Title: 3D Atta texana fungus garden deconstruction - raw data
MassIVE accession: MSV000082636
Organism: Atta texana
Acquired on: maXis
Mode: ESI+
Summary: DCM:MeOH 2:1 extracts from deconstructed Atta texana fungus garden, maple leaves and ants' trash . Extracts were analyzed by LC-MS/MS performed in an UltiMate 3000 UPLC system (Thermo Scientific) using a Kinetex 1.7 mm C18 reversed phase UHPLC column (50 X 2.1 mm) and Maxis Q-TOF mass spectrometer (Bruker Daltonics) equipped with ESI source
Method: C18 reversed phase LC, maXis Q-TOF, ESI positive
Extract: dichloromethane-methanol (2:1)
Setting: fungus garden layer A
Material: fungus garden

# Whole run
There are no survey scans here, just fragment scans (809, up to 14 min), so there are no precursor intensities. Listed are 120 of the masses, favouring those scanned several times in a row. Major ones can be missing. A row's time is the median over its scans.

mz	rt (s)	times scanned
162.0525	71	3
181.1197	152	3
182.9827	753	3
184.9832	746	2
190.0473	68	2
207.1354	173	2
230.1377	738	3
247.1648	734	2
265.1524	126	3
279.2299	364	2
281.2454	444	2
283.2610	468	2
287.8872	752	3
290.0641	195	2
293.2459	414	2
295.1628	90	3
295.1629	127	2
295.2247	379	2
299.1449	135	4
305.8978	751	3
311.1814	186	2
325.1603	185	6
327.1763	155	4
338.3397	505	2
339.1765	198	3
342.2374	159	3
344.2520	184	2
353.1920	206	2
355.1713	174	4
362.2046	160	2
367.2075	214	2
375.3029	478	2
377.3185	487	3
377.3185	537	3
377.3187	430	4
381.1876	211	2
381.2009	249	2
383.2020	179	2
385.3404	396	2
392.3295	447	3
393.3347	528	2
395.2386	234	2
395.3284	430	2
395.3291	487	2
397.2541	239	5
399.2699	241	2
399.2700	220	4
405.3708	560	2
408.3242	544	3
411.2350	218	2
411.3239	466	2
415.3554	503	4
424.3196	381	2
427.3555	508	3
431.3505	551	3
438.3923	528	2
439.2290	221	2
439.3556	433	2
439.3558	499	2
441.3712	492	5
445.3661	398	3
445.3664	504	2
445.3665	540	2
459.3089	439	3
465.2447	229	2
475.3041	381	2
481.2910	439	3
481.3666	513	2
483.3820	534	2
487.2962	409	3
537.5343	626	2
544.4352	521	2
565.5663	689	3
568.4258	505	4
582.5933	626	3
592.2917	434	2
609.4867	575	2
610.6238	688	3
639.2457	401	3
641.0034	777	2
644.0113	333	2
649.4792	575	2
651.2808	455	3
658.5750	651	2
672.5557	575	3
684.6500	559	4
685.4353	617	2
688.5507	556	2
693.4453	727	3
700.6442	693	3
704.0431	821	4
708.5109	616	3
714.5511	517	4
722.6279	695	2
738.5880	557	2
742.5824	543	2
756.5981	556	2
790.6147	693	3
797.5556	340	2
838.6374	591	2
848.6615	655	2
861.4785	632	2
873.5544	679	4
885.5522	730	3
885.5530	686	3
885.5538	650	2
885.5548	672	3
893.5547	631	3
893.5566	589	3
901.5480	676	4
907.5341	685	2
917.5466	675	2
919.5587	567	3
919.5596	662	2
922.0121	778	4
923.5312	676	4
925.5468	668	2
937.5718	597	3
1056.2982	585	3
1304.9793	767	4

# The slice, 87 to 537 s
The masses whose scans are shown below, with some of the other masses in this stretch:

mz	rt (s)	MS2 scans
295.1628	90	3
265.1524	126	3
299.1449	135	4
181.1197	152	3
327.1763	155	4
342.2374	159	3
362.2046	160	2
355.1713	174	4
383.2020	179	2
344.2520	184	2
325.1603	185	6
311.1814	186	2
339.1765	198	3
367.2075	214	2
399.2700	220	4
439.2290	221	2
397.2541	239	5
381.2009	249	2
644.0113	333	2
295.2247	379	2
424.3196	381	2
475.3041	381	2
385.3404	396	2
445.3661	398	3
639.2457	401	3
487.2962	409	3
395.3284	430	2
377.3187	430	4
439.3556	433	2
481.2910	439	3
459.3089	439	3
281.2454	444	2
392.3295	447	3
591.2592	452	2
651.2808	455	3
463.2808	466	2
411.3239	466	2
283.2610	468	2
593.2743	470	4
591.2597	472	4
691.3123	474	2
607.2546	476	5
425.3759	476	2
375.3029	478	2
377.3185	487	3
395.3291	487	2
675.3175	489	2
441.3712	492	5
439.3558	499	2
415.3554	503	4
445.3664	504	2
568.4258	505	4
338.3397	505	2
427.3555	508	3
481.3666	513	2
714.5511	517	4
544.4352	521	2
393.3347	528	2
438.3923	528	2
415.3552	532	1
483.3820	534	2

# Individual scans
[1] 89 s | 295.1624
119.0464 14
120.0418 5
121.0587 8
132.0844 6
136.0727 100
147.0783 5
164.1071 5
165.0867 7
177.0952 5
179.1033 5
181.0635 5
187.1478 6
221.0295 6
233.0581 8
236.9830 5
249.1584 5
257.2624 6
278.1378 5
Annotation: Ion formula probably C13H24N2NaO4+. Confidence 0.59.

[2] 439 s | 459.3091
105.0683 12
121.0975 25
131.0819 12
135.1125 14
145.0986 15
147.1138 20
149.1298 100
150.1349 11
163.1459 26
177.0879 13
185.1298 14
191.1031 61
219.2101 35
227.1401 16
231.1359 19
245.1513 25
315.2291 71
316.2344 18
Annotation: Ion formula probably C28H43O5+. This scan alone may not settle the call. Some main peaks are unassigned, so the spectrum may be mixed.

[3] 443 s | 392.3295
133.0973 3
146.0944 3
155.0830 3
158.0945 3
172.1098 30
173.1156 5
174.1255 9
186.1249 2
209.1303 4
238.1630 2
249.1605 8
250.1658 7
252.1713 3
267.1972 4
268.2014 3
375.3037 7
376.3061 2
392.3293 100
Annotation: Neutral losses: NH3 to 375.3037. By mass alone: 133.0973 C5H13N2O2+. No confident formula. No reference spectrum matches.

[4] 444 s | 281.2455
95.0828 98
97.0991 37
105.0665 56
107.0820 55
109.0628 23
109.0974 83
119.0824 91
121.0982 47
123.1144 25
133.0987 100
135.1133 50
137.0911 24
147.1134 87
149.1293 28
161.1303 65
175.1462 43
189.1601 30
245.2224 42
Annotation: No confident formula. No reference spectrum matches.

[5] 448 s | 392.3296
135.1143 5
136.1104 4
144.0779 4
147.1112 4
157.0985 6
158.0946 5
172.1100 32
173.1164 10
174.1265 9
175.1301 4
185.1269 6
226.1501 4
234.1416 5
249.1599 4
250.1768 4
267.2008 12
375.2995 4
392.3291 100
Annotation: No confident formula. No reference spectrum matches.

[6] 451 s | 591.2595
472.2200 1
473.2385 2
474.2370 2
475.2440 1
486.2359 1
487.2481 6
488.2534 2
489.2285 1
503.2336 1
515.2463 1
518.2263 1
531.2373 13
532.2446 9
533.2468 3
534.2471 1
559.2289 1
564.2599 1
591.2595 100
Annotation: Neutral losses: C2H4O2 to 531.2373. Ion formula probably C35H35N4O5+. Another ion of the same compound would help confirm this. Confidence 0.84.

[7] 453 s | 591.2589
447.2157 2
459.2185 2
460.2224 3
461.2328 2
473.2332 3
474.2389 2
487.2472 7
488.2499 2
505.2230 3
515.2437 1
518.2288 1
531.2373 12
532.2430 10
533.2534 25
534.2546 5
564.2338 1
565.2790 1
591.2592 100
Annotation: Neutral losses: C2H4O2 to 531.2373. Ion formula probably C35H35N4O5+. Another ion of the same compound would help confirm this. Confidence 0.71.

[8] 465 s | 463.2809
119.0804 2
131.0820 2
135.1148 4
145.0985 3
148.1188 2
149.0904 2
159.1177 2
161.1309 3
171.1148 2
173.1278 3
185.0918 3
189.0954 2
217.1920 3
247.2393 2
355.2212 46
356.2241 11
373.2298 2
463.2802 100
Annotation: Ion formula probably C28H40NaO4+.

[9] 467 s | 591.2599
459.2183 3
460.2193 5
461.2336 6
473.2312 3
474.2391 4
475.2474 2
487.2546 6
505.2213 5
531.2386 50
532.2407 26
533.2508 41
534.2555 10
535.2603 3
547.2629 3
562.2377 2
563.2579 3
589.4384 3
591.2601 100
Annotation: Neutral losses: C2H4O2 to 531.2386. Ion formula probably C35H35N4O5+. This scan alone may not settle the call.

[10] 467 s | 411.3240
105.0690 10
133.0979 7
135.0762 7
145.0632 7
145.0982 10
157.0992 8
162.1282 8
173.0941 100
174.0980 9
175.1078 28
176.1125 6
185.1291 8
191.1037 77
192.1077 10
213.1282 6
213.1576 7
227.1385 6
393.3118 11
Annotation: Ion formula C28H43O2+; adduct and structure open. This scan alone may not settle the call. Some main peaks are unassigned, so the spectrum may be mixed.

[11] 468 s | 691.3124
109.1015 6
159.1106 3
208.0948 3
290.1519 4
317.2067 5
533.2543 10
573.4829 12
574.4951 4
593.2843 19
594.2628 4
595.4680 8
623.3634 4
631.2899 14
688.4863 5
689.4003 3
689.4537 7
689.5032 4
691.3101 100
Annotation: Neutral losses: C2H4O2 to 631.2899. Ion formula probably C40H43N4O7+. This scan alone may not settle the call.

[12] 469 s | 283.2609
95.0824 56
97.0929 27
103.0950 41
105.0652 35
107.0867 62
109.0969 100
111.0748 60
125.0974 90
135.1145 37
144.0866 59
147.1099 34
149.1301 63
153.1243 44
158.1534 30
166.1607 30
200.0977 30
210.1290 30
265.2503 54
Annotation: Neutral losses: H2O to 265.2503. No confident formula. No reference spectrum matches.

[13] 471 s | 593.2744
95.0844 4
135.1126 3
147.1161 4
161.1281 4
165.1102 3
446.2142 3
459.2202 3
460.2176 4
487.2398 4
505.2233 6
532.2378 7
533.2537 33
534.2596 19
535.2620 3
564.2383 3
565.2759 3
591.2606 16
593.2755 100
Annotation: Neutral losses: C2H4O2 to 533.2537. Ion formula probably C35H37N4O5+. Confidence 0.57.

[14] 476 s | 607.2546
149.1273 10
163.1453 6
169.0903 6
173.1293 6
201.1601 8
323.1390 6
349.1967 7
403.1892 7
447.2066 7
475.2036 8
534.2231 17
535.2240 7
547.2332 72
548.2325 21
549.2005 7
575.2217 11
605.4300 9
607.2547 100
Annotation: Neutral losses: C2H4O2 to 547.2332. Ion formula probably C35H35N4O6+. Confidence 0.61.

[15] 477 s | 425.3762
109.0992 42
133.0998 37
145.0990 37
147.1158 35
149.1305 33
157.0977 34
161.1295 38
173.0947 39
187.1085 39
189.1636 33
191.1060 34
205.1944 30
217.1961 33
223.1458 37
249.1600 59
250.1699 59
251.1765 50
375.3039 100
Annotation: No confident formula. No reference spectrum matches.

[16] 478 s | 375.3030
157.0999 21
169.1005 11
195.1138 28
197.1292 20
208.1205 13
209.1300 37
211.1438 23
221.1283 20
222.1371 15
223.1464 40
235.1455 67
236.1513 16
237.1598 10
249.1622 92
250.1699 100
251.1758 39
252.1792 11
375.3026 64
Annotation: Ion formula probably C28H39+. Another ion of the same compound would help confirm this.

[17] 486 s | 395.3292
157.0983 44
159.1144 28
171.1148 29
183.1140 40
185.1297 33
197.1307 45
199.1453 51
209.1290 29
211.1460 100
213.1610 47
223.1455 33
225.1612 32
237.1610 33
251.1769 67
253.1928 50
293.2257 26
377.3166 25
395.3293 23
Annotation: No confident formula. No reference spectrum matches.

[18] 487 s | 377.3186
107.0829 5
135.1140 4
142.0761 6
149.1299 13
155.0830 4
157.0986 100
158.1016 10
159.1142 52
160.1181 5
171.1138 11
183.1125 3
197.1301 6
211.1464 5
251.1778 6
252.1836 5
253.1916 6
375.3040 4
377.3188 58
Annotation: Ion formula probably C28H41+. This scan alone may not settle the call. Some main peaks are unassigned, so the spectrum may be mixed.

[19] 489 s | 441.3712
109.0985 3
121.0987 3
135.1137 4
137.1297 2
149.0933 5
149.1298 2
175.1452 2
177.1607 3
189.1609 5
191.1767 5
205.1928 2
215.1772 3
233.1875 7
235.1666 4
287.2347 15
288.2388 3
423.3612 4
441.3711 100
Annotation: Neutral losses: H2O to 423.3612. Ion formula C30H49O2+; adduct and structure open. This scan alone may not settle the call.

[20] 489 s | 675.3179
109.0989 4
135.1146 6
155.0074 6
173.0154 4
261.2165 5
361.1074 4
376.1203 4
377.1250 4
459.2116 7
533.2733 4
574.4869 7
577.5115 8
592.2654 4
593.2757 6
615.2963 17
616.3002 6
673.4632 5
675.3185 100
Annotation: Neutral losses: C2H4O2 to 615.2963. Ion formula probably C40H43N4O6+. This scan alone may not settle the call. Confidence 0.78.

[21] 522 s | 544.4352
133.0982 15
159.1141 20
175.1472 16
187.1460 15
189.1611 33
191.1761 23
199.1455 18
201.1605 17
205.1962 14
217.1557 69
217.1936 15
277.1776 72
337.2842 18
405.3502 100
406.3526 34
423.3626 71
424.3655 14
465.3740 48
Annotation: Ion formula probably C34H58NO4+. This scan alone may not settle the call. Some main peaks are unassigned, so the spectrum may be mixed.

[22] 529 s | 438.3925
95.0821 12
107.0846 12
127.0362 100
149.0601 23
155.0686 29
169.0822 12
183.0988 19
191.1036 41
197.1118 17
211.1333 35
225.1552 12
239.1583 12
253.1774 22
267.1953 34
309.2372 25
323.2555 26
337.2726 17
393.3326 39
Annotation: By mass alone: 107.0846 C8H11+. No confident formula. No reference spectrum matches.

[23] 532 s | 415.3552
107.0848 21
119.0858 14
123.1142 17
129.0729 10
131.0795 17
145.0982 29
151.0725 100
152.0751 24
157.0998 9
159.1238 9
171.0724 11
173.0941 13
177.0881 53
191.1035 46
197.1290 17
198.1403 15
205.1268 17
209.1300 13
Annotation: Ion formula probably C28H47O2+. This scan alone may not settle the call. Some main peaks are unassigned, so the spectrum may be mixed.

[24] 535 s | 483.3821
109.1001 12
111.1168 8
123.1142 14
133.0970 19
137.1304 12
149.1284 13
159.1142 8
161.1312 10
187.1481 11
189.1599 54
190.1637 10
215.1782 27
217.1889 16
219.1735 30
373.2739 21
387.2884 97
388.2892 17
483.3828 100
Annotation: Ion formula probably C32H51O3+. Confidence 0.76.

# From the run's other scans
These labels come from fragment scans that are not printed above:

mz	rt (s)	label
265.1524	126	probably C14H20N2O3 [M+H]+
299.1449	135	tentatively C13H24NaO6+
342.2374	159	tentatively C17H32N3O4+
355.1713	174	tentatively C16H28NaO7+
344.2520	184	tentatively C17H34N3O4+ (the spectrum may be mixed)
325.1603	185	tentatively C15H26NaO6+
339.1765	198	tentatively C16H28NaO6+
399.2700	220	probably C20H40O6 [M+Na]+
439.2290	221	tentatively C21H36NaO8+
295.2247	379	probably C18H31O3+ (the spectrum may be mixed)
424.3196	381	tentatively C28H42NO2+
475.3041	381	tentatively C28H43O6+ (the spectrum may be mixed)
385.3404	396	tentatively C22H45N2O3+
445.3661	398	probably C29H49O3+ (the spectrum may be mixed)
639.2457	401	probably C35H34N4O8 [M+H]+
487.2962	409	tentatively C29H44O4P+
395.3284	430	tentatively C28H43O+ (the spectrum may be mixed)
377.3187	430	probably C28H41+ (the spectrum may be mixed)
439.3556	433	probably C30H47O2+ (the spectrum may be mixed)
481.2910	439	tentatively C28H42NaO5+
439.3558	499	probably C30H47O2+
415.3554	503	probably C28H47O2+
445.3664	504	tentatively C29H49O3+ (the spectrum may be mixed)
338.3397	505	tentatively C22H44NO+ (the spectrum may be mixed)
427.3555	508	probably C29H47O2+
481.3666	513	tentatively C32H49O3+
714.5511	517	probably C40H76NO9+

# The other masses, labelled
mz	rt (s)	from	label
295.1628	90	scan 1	tentatively C13H24N2NaO4+
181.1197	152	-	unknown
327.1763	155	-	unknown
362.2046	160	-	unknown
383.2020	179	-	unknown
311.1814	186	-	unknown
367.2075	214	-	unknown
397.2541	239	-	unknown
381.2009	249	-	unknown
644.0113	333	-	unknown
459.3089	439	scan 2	tentatively C28H43O5+ (the spectrum may be mixed)
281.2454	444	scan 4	unknown
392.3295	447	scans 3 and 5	unknown
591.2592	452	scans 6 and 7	tentatively C35H35N4O5+
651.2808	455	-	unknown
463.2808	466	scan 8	tentatively C28H40NaO4+
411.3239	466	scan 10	probably C28H43O2+ (the spectrum may be mixed)
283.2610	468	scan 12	unknown
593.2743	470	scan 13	tentatively C35H37N4O5+
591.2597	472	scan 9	tentatively C35H35N4O5+
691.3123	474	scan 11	tentatively C40H43N4O7+
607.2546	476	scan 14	tentatively C35H35N4O6+
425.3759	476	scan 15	unknown
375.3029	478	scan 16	tentatively C28H39+
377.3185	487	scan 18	tentatively C28H41+ (the spectrum may be mixed)
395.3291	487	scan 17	unknown
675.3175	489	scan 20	tentatively C40H43N4O6+
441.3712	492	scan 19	probably C30H49O2+
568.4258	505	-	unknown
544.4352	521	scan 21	tentatively C34H58NO4+ (the spectrum may be mixed)
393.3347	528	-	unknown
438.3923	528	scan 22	unknown
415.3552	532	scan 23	tentatively C28H47O2+ (the spectrum may be mixed)
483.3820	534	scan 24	tentatively C32H51O3+